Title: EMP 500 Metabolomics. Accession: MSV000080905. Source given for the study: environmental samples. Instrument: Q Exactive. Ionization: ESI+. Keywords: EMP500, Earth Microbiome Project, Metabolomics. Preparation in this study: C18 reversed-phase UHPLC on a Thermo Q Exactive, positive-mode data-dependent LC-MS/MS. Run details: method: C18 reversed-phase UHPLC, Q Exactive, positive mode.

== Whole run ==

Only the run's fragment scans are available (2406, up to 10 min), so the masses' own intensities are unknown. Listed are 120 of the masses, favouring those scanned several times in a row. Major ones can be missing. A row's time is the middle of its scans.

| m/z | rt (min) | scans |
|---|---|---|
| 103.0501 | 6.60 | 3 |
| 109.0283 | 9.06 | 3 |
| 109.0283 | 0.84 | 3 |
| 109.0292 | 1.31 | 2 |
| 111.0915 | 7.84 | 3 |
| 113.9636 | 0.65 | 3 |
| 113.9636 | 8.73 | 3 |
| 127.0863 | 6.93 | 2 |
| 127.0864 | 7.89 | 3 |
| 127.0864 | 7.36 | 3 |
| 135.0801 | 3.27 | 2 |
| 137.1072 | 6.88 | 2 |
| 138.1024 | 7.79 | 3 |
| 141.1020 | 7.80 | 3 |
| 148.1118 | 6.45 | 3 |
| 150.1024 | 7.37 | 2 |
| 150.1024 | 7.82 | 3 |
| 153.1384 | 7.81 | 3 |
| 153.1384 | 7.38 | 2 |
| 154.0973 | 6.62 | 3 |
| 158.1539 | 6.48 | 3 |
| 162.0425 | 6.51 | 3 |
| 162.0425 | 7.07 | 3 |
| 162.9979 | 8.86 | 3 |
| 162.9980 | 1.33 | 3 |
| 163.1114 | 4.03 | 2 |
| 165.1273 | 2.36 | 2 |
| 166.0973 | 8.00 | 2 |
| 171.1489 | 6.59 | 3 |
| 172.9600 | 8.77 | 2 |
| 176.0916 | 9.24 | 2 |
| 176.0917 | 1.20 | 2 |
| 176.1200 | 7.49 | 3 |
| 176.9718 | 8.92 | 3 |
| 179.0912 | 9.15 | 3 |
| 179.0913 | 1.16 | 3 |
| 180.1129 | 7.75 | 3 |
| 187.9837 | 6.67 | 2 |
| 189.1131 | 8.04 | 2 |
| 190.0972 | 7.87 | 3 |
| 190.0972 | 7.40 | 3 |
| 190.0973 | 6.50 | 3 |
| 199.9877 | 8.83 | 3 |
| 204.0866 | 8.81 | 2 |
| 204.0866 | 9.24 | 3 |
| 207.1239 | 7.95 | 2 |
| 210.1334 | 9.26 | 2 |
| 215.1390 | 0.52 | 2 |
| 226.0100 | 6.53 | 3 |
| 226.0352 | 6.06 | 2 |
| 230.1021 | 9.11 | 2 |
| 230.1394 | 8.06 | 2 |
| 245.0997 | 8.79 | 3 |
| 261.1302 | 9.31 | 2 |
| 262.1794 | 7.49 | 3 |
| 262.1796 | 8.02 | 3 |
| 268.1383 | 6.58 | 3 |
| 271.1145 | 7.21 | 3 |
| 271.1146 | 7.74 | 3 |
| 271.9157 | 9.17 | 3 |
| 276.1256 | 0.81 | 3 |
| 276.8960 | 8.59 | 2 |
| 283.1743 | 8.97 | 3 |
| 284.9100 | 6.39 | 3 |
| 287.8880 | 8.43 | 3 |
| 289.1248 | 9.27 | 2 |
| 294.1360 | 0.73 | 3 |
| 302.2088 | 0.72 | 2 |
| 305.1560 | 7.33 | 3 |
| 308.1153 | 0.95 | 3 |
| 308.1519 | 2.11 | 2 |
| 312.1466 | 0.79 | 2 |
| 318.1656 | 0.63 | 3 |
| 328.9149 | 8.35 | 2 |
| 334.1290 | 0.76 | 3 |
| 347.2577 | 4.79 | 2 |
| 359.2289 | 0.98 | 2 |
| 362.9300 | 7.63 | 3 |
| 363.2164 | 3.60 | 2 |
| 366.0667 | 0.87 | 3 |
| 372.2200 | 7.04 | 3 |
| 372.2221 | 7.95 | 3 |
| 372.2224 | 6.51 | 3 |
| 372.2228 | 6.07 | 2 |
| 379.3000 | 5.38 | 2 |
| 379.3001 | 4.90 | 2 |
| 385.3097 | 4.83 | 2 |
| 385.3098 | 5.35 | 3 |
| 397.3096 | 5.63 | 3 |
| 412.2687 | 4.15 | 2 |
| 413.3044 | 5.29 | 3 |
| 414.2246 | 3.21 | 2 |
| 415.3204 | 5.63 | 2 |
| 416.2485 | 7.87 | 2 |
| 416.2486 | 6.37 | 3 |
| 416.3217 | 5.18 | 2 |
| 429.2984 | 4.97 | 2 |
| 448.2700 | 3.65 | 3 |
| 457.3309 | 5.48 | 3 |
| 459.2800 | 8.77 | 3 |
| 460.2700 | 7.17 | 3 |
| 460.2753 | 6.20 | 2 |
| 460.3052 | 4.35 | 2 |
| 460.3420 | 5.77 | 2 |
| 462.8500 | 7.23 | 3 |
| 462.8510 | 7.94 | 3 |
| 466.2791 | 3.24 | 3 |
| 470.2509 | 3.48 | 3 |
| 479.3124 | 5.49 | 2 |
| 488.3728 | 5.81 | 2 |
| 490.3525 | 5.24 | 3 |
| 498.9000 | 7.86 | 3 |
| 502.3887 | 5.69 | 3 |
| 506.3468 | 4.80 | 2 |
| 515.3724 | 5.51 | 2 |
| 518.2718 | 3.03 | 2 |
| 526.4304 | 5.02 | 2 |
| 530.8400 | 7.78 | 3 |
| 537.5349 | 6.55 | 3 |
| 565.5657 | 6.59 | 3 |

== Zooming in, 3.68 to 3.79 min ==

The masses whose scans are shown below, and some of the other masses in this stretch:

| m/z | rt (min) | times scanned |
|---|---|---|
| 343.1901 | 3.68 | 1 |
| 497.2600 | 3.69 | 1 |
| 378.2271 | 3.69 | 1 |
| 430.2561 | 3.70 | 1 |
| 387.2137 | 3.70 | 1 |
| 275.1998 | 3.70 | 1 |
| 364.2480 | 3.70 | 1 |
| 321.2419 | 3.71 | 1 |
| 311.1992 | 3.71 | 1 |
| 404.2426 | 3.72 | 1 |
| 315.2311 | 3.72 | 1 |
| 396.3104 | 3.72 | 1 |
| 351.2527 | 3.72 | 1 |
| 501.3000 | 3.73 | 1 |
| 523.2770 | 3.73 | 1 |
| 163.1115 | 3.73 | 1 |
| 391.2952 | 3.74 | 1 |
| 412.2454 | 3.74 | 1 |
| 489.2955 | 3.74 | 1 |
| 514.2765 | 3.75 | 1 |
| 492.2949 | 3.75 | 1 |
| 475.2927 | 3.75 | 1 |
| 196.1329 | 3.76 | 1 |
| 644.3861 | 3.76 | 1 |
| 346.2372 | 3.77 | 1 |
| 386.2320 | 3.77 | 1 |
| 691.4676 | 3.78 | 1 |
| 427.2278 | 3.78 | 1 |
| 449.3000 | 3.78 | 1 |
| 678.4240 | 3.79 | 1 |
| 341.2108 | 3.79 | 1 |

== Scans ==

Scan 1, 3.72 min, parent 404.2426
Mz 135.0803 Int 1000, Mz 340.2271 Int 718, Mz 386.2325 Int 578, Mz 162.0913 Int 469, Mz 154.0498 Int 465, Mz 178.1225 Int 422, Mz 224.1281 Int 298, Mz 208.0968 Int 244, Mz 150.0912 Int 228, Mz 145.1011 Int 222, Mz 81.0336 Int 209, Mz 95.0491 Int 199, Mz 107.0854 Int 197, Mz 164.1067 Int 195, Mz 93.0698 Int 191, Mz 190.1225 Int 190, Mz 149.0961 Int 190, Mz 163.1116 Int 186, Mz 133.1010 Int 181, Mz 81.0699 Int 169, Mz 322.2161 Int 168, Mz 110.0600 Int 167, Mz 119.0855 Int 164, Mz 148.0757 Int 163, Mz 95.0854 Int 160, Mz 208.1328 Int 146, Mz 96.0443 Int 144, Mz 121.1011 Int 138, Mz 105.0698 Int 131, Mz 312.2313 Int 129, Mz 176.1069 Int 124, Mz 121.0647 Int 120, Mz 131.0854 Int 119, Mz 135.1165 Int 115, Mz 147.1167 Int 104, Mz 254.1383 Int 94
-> C23H34NO5+; most likely C23H33NO5 as [M+H]+. No structure assigned. Likely class: Prenol lipids.
Peak formulas, by exact mass:
- m/z 386.2325 C23H32NO4+ (H2O lost)
- m/z 340.2271 C22H30NO2+ (CH2O2 + H2O lost)
- m/z 322.2161 C22H28NO+
- m/z 312.2313 C21H30NO+ (C2H4O4 lost)
- m/z 254.1383 C13H20NO4+ (C10H14O lost)
- m/z 224.1281 C12H18NO3+ (C11H16O2 lost)
- m/z 208.1328 C12H18NO2+ (C11H16O3 lost)
- m/z 208.0968 C11H14NO3+ (C12H20O2 lost)
- m/z 190.1225 C12H16NO+
- m/z 178.1225 C11H16NO+
- m/z 176.1069 C11H14NO+
- m/z 164.1067 C10H14NO+
- m/z 163.1116 C11H15O+
- m/z 162.0913 C10H12NO+
- m/z 154.0498 C7H8NO3+
- m/z 150.0912 C9H12NO+
- m/z 149.0961 C10H13O+
- m/z 148.0757 C9H10NO+
- m/z 147.1167 C11H15+
- m/z 145.1011 C11H13+
- m/z 135.1165 C10H15+
- m/z 135.0803 C9H11O+
- m/z 133.1010 C10H13+
- m/z 131.0854 C10H11+
- m/z 121.1011 C9H13+
- m/z 121.0647 C8H9O+
- m/z 119.0855 C9H11+
- m/z 110.0600 C6H8NO+
- m/z 107.0854 C8H11+
- m/z 105.0698 C8H9+
- m/z 96.0443 C5H6NO+
- m/z 95.0854 C7H11+
- m/z 95.0491 C6H7O+
- m/z 93.0698 C7H9+
- m/z 81.0699 C6H9+
- m/z 81.0336 C5H5O+

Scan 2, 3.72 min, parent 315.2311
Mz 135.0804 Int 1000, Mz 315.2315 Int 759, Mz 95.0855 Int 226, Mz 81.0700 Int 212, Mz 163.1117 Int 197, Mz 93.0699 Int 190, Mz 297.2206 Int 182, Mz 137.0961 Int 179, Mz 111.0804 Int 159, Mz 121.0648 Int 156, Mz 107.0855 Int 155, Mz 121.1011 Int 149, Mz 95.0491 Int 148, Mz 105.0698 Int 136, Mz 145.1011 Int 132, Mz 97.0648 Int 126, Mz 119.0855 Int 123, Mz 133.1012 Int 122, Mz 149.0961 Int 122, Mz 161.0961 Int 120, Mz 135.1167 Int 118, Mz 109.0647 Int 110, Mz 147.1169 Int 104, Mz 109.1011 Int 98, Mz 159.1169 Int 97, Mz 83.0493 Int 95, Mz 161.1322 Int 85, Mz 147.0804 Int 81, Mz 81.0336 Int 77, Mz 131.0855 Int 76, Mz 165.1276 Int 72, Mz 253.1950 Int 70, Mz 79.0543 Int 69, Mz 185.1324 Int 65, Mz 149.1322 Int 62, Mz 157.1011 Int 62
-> C21H31O2+; most likely C21H30O2 as [M+H]+. No structure assigned.
Peak formulas, by exact mass:
- m/z 315.2315 precursor
- m/z 297.2206 C21H29O+ (H2O lost)
- m/z 253.1950 C19H25+ (C2H6O2 lost)
- m/z 185.1324 C14H17+ (C7H14O2 lost)
- m/z 165.1276 C11H17O+ (C10H14O lost)
- m/z 163.1117 C11H15O+ (C10H16O lost)
- m/z 161.1322 C12H17+ (C9H14O2 lost)
- m/z 161.0961 C11H13O+ (C10H18O lost)
- m/z 159.1169 C12H15+ (C9H16O2 lost)
- m/z 157.1011 C12H13+ (C9H18O2 lost)
- m/z 149.1322 C11H17+ (C10H14O2 lost)
- m/z 149.0961 C10H13O+ (C11H18O lost)
- m/z 147.1169 C11H15+ (C10H16O2 lost)
- m/z 147.0804 C10H11O+ (C11H20O lost)
- m/z 145.1011 C11H13+ (C10H18O2 lost)
- m/z 137.0961 C9H13O+ (C12H18O lost)
- m/z 135.1167 C10H15+ (C11H16O2 lost)
- m/z 135.0804 C9H11O+ (C12H20O lost)
- m/z 133.1012 C10H13+ (C11H18O2 lost)
- m/z 131.0855 C10H11+ (C11H20O2 lost)
- m/z 121.1011 C9H13+ (C12H18O2 lost)
- m/z 121.0648 C8H9O+ (C13H22O lost)
- m/z 119.0855 C9H11+ (C12H20O2 lost)
- m/z 111.0804 C7H11O+
- m/z 109.1011 C8H13+
- m/z 109.0647 C7H9O+
- m/z 107.0855 C8H11+
- m/z 105.0698 C8H9+
- m/z 97.0648 C6H9O+
- m/z 95.0855 C7H11+
- m/z 95.0491 C6H7O+
- m/z 93.0699 C7H9+
- m/z 83.0493 C5H7O+
- m/z 81.0700 C6H9+
- m/z 81.0336 C5H5O+
- m/z 79.0543 C6H7+

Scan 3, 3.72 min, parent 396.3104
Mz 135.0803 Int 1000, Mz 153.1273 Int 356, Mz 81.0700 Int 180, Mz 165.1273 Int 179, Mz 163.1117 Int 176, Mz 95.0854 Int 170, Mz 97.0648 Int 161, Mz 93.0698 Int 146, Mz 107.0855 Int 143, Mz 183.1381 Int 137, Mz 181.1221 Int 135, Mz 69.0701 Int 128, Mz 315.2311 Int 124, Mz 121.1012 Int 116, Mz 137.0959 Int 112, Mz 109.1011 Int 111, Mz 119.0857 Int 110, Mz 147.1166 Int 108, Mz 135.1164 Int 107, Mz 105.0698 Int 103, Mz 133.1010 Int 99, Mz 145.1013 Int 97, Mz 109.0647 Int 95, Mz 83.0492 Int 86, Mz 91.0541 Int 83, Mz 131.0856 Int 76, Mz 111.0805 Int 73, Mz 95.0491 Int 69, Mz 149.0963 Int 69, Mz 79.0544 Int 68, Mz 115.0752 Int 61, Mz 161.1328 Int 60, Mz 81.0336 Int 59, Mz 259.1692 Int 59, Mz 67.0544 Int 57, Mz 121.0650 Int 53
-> Composition C23H42NO4+; not identified further.
Peak formulas, by exact mass:
- m/z 315.2311 C21H31O2+
- m/z 183.1381 C11H19O2+
- m/z 181.1221 C11H17O2+
- m/z 165.1273 C11H17O+
- m/z 163.1117 C11H15O+
- m/z 161.1328 C12H17+
- m/z 153.1273 C10H17O+
- m/z 149.0963 C10H13O+
- m/z 147.1166 C11H15+
- m/z 145.1013 C11H13+
- m/z 137.0959 C9H13O+
- m/z 135.1164 C10H15+
- m/z 135.0803 C9H11O+
- m/z 133.1010 C10H13+
- m/z 131.0856 C10H11+
- m/z 121.1012 C9H13+
- m/z 121.0650 C8H9O+
- m/z 119.0857 C9H11+
- m/z 115.0752 C6H11O2+
- m/z 111.0805 C7H11O+
- m/z 109.1011 C8H13+
- m/z 109.0647 C7H9O+
- m/z 107.0855 C8H11+
- m/z 105.0698 C8H9+
- m/z 97.0648 C6H9O+
- m/z 95.0854 C7H11+
- m/z 95.0491 C6H7O+
- m/z 93.0698 C7H9+
- m/z 91.0541 C7H7+
- m/z 83.0492 C5H7O+
- m/z 81.0700 C6H9+
- m/z 81.0336 C5H5O+
- m/z 79.0544 C6H7+
- m/z 69.0701 C5H9+
- m/z 67.0544 C5H7+

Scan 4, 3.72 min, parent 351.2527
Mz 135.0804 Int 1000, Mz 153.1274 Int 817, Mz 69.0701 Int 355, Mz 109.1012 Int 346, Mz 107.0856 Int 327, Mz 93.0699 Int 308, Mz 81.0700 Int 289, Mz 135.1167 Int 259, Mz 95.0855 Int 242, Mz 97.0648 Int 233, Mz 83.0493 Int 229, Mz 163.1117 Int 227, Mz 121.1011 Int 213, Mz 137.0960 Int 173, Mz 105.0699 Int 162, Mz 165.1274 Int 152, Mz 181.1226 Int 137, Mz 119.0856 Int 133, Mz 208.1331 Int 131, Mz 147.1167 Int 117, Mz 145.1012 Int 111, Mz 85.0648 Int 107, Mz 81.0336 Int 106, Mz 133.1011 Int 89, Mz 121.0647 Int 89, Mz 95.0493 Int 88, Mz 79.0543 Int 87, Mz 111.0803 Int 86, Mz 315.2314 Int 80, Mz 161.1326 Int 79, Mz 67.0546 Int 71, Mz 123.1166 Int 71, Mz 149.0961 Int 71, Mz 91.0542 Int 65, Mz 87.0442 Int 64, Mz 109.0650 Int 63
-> C21H35O4+; most likely C21H34O4 as [M+H]+. No structure assigned. Likely class: Prenol lipids.
Peak formulas, by exact mass:
- m/z 315.2314 C21H31O2+ (2 H2O lost)
- m/z 181.1226 C11H17O2+ (C10H18O2 lost)
- m/z 165.1274 C11H17O+ (C10H18O3 lost)
- m/z 163.1117 C11H15O+ (C10H20O3 lost)
- m/z 161.1326 C12H17+ (C9H18O4 lost)
- m/z 153.1274 C10H17O+ (C11H18O3 lost)
- m/z 149.0961 C10H13O+
- m/z 147.1167 C11H15+
- m/z 145.1012 C11H13+
- m/z 137.0960 C9H13O+
- m/z 135.1167 C10H15+
- m/z 135.0804 C9H11O+
- m/z 133.1011 C10H13+
- m/z 123.1166 C9H15+
- m/z 121.1011 C9H13+
- m/z 121.0647 C8H9O+
- m/z 119.0856 C9H11+
- m/z 111.0803 C7H11O+
- m/z 109.1012 C8H13+
- m/z 109.0650 C7H9O+
- m/z 107.0856 C8H11+
- m/z 105.0699 C8H9+
- m/z 97.0648 C6H9O+
- m/z 95.0855 C7H11+
- m/z 95.0493 C6H7O+
- m/z 93.0699 C7H9+
- m/z 91.0542 C7H7+
- m/z 87.0442 C4H7O2+
- m/z 85.0648 C5H9O+
- m/z 83.0493 C5H7O+
- m/z 81.0700 C6H9+
- m/z 81.0336 C5H5O+
- m/z 79.0543 C6H7+
- m/z 69.0701 C5H9+
- m/z 67.0546 C5H7+

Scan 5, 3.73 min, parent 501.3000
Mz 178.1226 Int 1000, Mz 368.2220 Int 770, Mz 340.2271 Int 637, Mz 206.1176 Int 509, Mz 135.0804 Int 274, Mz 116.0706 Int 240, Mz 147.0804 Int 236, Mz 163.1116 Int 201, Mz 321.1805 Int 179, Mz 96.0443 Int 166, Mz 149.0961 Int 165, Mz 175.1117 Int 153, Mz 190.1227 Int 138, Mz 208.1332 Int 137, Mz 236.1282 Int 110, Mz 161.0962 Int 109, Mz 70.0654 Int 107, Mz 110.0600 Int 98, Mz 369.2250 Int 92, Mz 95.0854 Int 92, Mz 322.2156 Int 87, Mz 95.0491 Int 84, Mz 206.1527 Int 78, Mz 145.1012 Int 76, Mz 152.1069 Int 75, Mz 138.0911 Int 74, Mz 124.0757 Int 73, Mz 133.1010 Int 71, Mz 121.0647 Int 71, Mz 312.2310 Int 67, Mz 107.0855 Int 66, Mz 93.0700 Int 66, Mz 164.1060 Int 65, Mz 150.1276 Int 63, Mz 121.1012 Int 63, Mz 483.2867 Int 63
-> By mass alone: 163.1116 C11H15O+, 152.1069 C9H14NO+, 150.1276 C10H16N+, 149.0961 C10H13O+, 145.1012 C11H13+, 138.0911 C8H12NO+, 135.0804 C9H11O+, 133.1010 C10H13+, 124.0757 C7H10NO+, 121.1012 C9H13+, 121.0647 C8H9O+, 116.0706 C5H10NO2+, 110.0600 C6H8NO+, 107.0855 C8H11+, 96.0443 C5H6NO+, 95.0854 C7H11+, 95.0491 C6H7O+, 93.0700 C7H9+, 70.0654 C4H8N+. Tentative formulas, best first: C25H45N2O6S+, score 0.26. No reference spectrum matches.

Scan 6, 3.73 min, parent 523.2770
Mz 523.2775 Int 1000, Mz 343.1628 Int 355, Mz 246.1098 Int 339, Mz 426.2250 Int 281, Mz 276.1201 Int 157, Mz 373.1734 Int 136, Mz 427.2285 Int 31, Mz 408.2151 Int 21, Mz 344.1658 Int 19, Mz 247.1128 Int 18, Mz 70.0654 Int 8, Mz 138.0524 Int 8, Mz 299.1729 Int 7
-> Ion formula probably C28H40N2NaO6+.
Peak formulas, by exact mass:
- m/z 523.2775 precursor
- m/z 426.2250 C23H33NNaO5+ (C5H7NO lost)
- m/z 373.1734 C18H26N2NaO5+ (C10H14O lost)
- m/z 343.1628 C17H24N2NaO4+ (C11H16O2 lost)
- m/z 276.1201 C13H19NNaO4+
- m/z 246.1098 C12H17NNaO3+

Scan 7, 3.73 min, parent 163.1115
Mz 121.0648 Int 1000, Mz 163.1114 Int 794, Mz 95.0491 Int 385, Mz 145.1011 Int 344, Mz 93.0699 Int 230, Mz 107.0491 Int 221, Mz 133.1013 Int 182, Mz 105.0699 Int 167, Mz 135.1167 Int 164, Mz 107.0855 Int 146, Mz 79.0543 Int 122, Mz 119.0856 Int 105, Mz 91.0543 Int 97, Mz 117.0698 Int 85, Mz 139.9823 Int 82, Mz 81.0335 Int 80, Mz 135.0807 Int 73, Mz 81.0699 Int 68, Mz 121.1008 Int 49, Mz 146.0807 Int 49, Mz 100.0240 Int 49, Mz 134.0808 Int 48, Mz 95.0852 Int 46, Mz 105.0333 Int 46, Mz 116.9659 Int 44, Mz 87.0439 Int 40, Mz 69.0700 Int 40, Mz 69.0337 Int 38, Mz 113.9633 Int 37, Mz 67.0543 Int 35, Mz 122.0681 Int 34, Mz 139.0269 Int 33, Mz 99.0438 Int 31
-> Composition C11H15O+; not identified further.
Peak formulas, by exact mass:
- m/z 163.1114 precursor
- m/z 145.1011 C11H13+ (H2O lost)
- m/z 135.1167 C10H15+ (CO lost)
- m/z 135.0807 C9H11O+ (C2H4 lost)
- m/z 133.1013 C10H13+ (CH2O lost)
- m/z 121.1008 C9H13+ (C2H2O lost)
- m/z 121.0648 C8H9O+ (C3H6 lost)
- m/z 119.0856 C9H11+ (C2H4O lost)
- m/z 117.0698 C9H9+ (C2H6O lost)
- m/z 107.0855 C8H11+ (C3H4O lost)
- m/z 107.0491 C7H7O+ (C4H8 lost)
- m/z 105.0699 C8H9+ (C3H6O lost)
- m/z 105.0333 C7H5O+ (C4H10 lost)
- m/z 95.0852 C7H11+ (C4H4O lost)
- m/z 95.0491 C6H7O+ (C5H8 lost)
- m/z 93.0699 C7H9+ (C4H6O lost)
- m/z 91.0543 C7H7+ (C4H8O lost)
- m/z 81.0699 C6H9+ (C5H6O lost)
- m/z 81.0335 C5H5O+ (C6H10 lost)
- m/z 79.0543 C6H7+ (C5H8O lost)

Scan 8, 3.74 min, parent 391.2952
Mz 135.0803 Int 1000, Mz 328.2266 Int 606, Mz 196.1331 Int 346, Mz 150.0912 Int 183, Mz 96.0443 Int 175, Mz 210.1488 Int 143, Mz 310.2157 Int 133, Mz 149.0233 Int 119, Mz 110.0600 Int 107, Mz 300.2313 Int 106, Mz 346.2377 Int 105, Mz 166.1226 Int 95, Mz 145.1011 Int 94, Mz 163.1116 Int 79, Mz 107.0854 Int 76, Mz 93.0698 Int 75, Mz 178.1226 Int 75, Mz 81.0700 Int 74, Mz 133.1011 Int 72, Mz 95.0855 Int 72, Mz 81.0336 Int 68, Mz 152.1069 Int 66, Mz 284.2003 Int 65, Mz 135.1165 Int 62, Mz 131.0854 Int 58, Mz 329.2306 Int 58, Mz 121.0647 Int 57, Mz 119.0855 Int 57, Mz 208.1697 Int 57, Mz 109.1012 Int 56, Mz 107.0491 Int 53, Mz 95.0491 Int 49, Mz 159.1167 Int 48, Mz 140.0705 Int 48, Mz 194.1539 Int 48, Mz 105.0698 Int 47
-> Ion formula probably C23H39N2O3+.
Peak formulas, by exact mass:
- m/z 346.2377 C21H32NO3+ (C2H7N lost)
- m/z 328.2266 C21H30NO2+
- m/z 310.2157 C21H28NO+
- m/z 300.2313 C20H30NO+ (C3H9NO2 lost)
- m/z 210.1488 C12H20NO2+ (C11H19NO lost)
- m/z 208.1697 C13H22NO+ (C10H17NO2 lost)
- m/z 196.1331 C11H18NO2+ (C12H21NO lost)
- m/z 194.1539 C12H20NO+ (C11H19NO2 lost)
- m/z 178.1226 C11H16NO+
- m/z 166.1226 C10H16NO+
- m/z 163.1116 C11H15O+
- m/z 159.1167 C12H15+
- m/z 152.1069 C9H14NO+
- m/z 150.0912 C9H12NO+
- m/z 149.0233 C8H5O3+
- m/z 145.1011 C11H13+
- m/z 140.0705 C7H10NO2+
- m/z 135.1165 C10H15+
- m/z 135.0803 C9H11O+
- m/z 133.1011 C10H13+
- m/z 131.0854 C10H11+
- m/z 121.0647 C8H9O+
- m/z 119.0855 C9H11+
- m/z 110.0600 C6H8NO+
- m/z 109.1012 C8H13+
- m/z 107.0854 C8H11+
- m/z 107.0491 C7H7O+
- m/z 105.0698 C8H9+
- m/z 96.0443 C5H6NO+
- m/z 95.0855 C7H11+
- m/z 95.0491 C6H7O+
- m/z 93.0698 C7H9+
- m/z 81.0700 C6H9+
- m/z 81.0336 C5H5O+

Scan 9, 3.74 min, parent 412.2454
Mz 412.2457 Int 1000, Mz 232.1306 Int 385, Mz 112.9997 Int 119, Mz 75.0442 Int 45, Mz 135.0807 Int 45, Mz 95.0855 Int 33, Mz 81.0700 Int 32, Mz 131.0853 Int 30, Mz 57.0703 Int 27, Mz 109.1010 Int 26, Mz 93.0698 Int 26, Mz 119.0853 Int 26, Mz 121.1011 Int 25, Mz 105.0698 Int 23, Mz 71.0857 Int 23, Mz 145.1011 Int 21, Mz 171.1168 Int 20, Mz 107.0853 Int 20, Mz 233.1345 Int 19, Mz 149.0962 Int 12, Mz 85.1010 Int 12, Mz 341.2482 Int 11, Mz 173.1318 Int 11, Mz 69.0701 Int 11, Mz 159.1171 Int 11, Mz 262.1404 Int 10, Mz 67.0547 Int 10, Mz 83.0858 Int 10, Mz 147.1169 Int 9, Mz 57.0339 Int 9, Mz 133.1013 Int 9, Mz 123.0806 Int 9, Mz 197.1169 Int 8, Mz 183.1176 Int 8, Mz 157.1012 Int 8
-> Ion formula probably C23H35NNaO4+.
Peak formulas, by exact mass:
- m/z 412.2457 precursor
- m/z 232.1306 C12H19NNaO2+ (C11H16O2 lost)
- m/z 171.1168 C13H15+
- m/z 145.1011 C11H13+
- m/z 135.0807 C9H11O+
- m/z 131.0853 C10H11+
- m/z 121.1011 C9H13+
- m/z 119.0853 C9H11+
- m/z 109.1010 C8H13+
- m/z 107.0853 C8H11+
- m/z 105.0698 C8H9+
- m/z 95.0855 C7H11+
- m/z 93.0698 C7H9+
- m/z 81.0700 C6H9+
- m/z 75.0442 C3H7O2+
- m/z 71.0857 C5H11+
- m/z 57.0703 C4H9+

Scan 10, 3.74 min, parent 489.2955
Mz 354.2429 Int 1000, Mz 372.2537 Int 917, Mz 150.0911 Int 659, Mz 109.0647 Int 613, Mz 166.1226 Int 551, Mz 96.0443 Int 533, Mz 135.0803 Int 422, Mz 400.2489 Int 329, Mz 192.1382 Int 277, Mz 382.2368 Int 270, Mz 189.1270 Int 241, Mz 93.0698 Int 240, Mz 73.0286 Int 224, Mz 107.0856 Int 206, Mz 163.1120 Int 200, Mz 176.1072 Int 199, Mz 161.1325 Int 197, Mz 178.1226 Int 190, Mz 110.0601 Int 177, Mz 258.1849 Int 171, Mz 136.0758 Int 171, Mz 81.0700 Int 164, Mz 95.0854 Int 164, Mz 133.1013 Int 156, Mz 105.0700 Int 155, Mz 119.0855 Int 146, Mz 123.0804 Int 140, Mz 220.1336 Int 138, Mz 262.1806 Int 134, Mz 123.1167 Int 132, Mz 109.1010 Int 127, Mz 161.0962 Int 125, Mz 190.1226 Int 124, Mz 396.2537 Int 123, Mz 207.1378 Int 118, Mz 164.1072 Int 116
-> Ion formula probably C27H41N2O6+.
Peak formulas, by exact mass:
- m/z 400.2489 C24H34NO4+ (C3H7NO2 lost)
- m/z 396.2537 C25H34NO3+ (C2H7NO3 lost)
- m/z 382.2368 C24H32NO3+ (C3H9NO3 lost)
- m/z 372.2537 C23H34NO3+ (C4H7NO3 lost)
- m/z 354.2429 C23H32NO2+ (C4H9NO4 lost)
- m/z 262.1806 C16H24NO2+
- m/z 258.1849 C17H24NO+
- m/z 220.1336 C13H18NO2+
- m/z 207.1378 C13H19O2+
- m/z 192.1382 C12H18NO+
- m/z 190.1226 C12H16NO+
- m/z 189.1270 C13H17O+
- m/z 178.1226 C11H16NO+
- m/z 176.1072 C11H14NO+
- m/z 166.1226 C10H16NO+
- m/z 164.1072 C10H14NO+
- m/z 163.1120 C11H15O+
- m/z 161.1325 C12H17+
- m/z 161.0962 C11H13O+
- m/z 150.0911 C9H12NO+
- m/z 136.0758 C8H10NO+
- m/z 135.0803 C9H11O+
- m/z 133.1013 C10H13+
- m/z 123.1167 C9H15+
- m/z 123.0804 C8H11O+
- m/z 119.0855 C9H11+
- m/z 110.0601 C6H8NO+
- m/z 109.1010 C8H13+
- m/z 109.0647 C7H9O+
- m/z 107.0856 C8H11+
- m/z 105.0700 C8H9+
- m/z 96.0443 C5H6NO+
- m/z 95.0854 C7H11+
- m/z 93.0698 C7H9+
- m/z 81.0700 C6H9+
- m/z 73.0286 C3H5O2+

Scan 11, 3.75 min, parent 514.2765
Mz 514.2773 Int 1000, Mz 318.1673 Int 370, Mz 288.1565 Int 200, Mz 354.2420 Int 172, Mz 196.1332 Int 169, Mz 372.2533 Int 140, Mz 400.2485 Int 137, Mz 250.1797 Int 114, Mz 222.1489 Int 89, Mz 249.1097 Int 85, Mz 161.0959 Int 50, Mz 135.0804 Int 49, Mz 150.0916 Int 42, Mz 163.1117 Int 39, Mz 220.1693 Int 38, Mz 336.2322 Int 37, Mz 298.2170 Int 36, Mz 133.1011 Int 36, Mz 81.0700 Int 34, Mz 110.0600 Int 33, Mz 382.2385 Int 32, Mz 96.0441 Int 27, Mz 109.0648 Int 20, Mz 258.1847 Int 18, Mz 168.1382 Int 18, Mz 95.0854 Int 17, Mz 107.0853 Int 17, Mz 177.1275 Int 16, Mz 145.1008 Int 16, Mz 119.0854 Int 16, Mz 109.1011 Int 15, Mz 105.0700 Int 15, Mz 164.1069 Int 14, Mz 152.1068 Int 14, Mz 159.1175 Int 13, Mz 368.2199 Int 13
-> Ion formula probably C27H41NNaO7+.
Peak formulas, by exact mass:
- m/z 514.2773 precursor
- m/z 400.2485 C24H34NO4+ (C3H7NaO3 lost)
- m/z 382.2385 C24H32NO3+
- m/z 372.2533 C23H34NO3+ (C4H7NaO4 lost)
- m/z 354.2420 C23H32NO2+ (C4H9NaO5 lost)
- m/z 336.2322 C23H30NO+
- m/z 318.1673 C16H25NNaO4+ (C11H16O3 lost)
- m/z 298.2170 C20H28NO+
- m/z 288.1565 C15H23NNaO3+
- m/z 258.1847 C17H24NO+
- m/z 250.1797 C15H24NO2+
- m/z 249.1097 C12H18NaO4+
- m/z 222.1489 C13H20NO2+
- m/z 220.1693 C14H22NO+
- m/z 196.1332 C11H18NO2+
- m/z 177.1275 C12H17O+
- m/z 168.1382 C10H18NO+
- m/z 163.1117 C11H15O+
- m/z 161.0959 C11H13O+
- m/z 150.0916 C9H12NO+
- m/z 145.1008 C11H13+
- m/z 135.0804 C9H11O+
- m/z 133.1011 C10H13+
- m/z 119.0854 C9H11+
- m/z 110.0600 C6H8NO+
- m/z 109.1011 C8H13+
- m/z 109.0648 C7H9O+
- m/z 107.0853 C8H11+
- m/z 105.0700 C8H9+
- m/z 96.0441 C5H6NO+
- m/z 95.0854 C7H11+
- m/z 81.0700 C6H9+

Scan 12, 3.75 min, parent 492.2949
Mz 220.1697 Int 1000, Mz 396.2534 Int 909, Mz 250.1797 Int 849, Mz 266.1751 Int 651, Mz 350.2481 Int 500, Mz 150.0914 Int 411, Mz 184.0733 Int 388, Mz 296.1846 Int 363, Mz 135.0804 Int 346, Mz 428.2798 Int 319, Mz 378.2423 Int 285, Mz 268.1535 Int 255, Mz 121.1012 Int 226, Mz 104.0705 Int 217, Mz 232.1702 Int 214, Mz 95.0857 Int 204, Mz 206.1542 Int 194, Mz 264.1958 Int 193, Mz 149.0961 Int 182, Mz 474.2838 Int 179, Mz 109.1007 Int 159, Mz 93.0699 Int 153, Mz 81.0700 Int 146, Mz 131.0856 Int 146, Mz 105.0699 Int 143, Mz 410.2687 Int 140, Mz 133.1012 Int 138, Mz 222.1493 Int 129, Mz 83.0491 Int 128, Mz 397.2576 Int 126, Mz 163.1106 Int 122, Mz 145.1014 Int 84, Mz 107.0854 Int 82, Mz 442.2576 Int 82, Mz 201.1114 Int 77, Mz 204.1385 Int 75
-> Formula only (level 4): C27H41NO7, [M+H]+.
Peak formulas, by exact mass:
- m/z 474.2838 C27H40NO6+ (H2O lost)
- m/z 442.2576 C26H36NO5+
- m/z 428.2798 C26H38NO4+ (CH2O2 + H2O lost)
- m/z 410.2687 C26H36NO3+
- m/z 396.2534 C25H34NO3+
- m/z 378.2423 C25H32NO2+
- m/z 350.2481 C24H32NO+
- m/z 296.1846 C16H26NO4+ (C11H16O3 lost)
- m/z 268.1535 C14H22NO4+
- m/z 266.1751 C15H24NO3+
- m/z 264.1958 C16H26NO2+
- m/z 250.1797 C15H24NO2+
- m/z 232.1702 C15H22NO+
- m/z 222.1493 C13H20NO2+
- m/z 220.1697 C14H22NO+
- m/z 206.1542 C13H20NO+
- m/z 204.1385 C13H18NO+
- m/z 201.1114 C10H17O4+
- m/z 150.0914 C9H12NO+
- m/z 149.0961 C10H13O+
- m/z 145.1014 C11H13+
- m/z 135.0804 C9H11O+
- m/z 133.1012 C10H13+
- m/z 131.0856 C10H11+
- m/z 121.1012 C9H13+
- m/z 109.1007 C8H13+
- m/z 107.0854 C8H11+
- m/z 105.0699 C8H9+
- m/z 104.0705 C4H10NO2+
- m/z 95.0857 C7H11+
- m/z 93.0699 C7H9+
- m/z 83.0491 C5H7O+
- m/z 81.0700 C6H9+

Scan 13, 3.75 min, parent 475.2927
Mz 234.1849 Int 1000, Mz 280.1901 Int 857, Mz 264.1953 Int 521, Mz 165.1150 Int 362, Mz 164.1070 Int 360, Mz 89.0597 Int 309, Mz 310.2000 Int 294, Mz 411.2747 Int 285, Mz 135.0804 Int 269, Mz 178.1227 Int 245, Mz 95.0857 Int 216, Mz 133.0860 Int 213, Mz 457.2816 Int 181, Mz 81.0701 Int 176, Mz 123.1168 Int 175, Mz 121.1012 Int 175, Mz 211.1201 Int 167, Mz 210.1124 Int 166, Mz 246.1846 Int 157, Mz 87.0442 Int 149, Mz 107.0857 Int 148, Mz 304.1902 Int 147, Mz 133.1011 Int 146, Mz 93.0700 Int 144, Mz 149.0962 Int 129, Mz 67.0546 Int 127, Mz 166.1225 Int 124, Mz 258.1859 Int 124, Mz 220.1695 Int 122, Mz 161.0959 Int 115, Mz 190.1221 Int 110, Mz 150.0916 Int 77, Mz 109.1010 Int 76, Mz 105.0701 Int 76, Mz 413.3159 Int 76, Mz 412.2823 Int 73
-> Neutral losses: H2O to 457.2816. By mass alone: 166.1225 C10H16NO+, 164.1070 C10H14NO+, 150.0916 C9H12NO+, 149.0962 C10H13O+, 135.0804 C9H11O+, 133.1011 C10H13+, 133.0860 C6H13O3+, 123.1168 C9H15+, 121.1012 C9H13+, 109.1010 C8H13+, 107.0857 C8H11+, 105.0701 C8H9+, 95.0857 C7H11+, 93.0700 C7H9+, 89.0597 C4H9O2+, 87.0442 C4H7O2+, 81.0701 C6H9+, 67.0546 C5H7+. Tentative formulas, best first: C23H44N2O6P+, score 0.14. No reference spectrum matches.

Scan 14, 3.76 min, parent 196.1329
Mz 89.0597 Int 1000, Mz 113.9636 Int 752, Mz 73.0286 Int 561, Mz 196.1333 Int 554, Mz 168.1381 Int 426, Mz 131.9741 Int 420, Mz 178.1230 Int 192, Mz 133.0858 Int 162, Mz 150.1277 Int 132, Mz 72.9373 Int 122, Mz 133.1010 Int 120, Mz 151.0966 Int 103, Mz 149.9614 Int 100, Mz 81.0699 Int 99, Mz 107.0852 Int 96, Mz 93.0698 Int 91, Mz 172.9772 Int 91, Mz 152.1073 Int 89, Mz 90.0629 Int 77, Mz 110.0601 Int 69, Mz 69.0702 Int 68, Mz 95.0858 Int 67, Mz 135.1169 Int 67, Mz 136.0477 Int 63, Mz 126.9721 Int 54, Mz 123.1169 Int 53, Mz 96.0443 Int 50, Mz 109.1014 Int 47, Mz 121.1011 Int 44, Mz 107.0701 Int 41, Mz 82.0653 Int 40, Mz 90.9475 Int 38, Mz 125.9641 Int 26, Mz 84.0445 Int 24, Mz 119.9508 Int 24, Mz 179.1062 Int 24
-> Composition C11H18NO2+; not identified further.
Peak formulas, by exact mass:
- m/z 196.1333 precursor
- m/z 178.1230 C11H16NO+ (H2O lost)
- m/z 168.1381 C10H18NO+ (CO lost)
- m/z 152.1073 C9H14NO+ (C2H4O lost)
- m/z 150.1277 C10H16N+ (CH2O2 lost)
- m/z 135.1169 C10H15+ (CH3NO2 lost)
- m/z 133.1010 C10H13+ (CH5NO2 lost)
- m/z 123.1169 C9H15+ (C2H3NO2 lost)
- m/z 121.1011 C9H13+ (C2H5NO2 lost)
- m/z 110.0601 C6H8NO+ (C5H10O lost)
- m/z 109.1014 C8H13+ (C3H5NO2 lost)
- m/z 107.0852 C8H11+ (C3H7NO2 lost)
- m/z 96.0443 C5H6NO+ (C6H12O lost)
- m/z 95.0858 C7H11+ (C4H7NO2 lost)
- m/z 93.0698 C7H9+ (C4H9NO2 lost)
- m/z 81.0699 C6H9+ (C5H9NO2 lost)
- m/z 73.0286 C3H5O2+ (C8H13N lost)
- m/z 69.0702 C5H9+ (C6H9NO2 lost)

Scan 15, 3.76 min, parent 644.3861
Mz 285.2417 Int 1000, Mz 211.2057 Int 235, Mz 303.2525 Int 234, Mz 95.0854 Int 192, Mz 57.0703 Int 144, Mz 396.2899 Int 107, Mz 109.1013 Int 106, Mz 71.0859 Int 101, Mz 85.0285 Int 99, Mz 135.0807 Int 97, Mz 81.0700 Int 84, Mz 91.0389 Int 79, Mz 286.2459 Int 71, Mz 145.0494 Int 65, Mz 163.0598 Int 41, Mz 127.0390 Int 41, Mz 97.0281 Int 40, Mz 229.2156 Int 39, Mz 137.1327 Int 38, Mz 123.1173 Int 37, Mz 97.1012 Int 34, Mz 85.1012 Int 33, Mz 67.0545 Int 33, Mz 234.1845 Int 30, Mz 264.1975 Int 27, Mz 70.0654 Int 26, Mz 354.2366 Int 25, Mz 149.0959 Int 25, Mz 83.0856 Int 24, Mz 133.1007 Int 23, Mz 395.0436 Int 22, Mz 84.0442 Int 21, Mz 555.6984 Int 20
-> Ion formula probably C29H58NO14+.
Peak formulas, by exact mass:
- m/z 303.2525 C17H35O4+
- m/z 285.2417 C17H33O3+
- m/z 211.2057 C14H27O+
- m/z 163.0598 C6H11O5+
- m/z 145.0494 C6H9O4+
- m/z 135.0807 C9H11O+
- m/z 127.0390 C6H7O3+
- m/z 109.1013 C8H13+
- m/z 95.0854 C7H11+
- m/z 91.0389 C3H7O3+
- m/z 85.0285 C4H5O2+
- m/z 81.0700 C6H9+
- m/z 71.0859 C5H11+
- m/z 57.0703 C4H9+

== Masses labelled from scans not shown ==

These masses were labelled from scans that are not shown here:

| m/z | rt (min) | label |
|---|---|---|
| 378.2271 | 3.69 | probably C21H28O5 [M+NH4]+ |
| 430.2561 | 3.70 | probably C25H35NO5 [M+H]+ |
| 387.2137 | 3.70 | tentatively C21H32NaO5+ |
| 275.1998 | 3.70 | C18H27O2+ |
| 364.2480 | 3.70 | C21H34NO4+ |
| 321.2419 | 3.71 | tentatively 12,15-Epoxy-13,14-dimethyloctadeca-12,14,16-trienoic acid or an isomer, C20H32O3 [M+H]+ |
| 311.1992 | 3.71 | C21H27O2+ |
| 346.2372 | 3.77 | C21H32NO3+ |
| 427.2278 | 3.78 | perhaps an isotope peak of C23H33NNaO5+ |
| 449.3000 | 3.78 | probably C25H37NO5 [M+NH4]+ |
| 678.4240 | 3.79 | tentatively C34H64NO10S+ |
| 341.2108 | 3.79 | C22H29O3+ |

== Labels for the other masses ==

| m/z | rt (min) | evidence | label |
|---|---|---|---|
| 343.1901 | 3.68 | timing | probably [M+H-H2O]+ of the molecule that gives 378.2271 (C21H28O5) |
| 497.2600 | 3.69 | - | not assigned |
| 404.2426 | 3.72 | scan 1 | probably C23H33NO5 [M+H]+ |
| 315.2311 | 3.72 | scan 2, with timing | probably [M+H-2H2O]+ of the molecule that gives 351.2527 (C21H34O4) |
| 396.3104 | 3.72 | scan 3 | C23H42NO4+ |
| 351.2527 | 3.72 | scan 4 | probably C21H34O4 [M+H]+ |
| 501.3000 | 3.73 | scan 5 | not assigned |
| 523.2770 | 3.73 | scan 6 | tentatively C28H40N2NaO6+ |
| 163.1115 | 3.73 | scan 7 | C11H15O+ |
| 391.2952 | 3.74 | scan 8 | tentatively C23H39N2O3+ |
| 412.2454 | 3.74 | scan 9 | tentatively C23H35NNaO4+ |
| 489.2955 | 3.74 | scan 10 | tentatively C27H41N2O6+ |
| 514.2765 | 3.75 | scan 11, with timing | probably [M+Na]+ of the molecule that gives 492.2949 (C27H41NO7) |
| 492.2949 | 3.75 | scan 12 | probably C27H41NO7 [M+H]+ |
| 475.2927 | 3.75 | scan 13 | not assigned |
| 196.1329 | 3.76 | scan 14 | C11H18NO2+ |
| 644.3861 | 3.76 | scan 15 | tentatively C29H58NO14+ |
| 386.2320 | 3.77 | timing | probably [M+H-H2O]+ of the molecule that gives 404.2426 (C23H33NO5) |
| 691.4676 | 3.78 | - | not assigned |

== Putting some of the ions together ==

- At 3.69 min, 2 masses probably come from one molecule, C21H28O5: 378.2271 [M+NH4]+ and 343.1901 [M+H-H2O]+.
- At 3.72 min, 2 masses probably come from one molecule, C23H33NO5: 404.2426 [M+H]+ and 386.2320 [M+H-H2O]+.
- At 3.72 min, 2 masses probably come from one molecule, C21H34O4: 351.2527 [M+H]+ and 315.2311 [M+H-2H2O]+.
- At 3.75 min, 2 masses probably come from one molecule, C27H41NO7: 492.2949 [M+H]+ and 514.2765 [M+Na]+.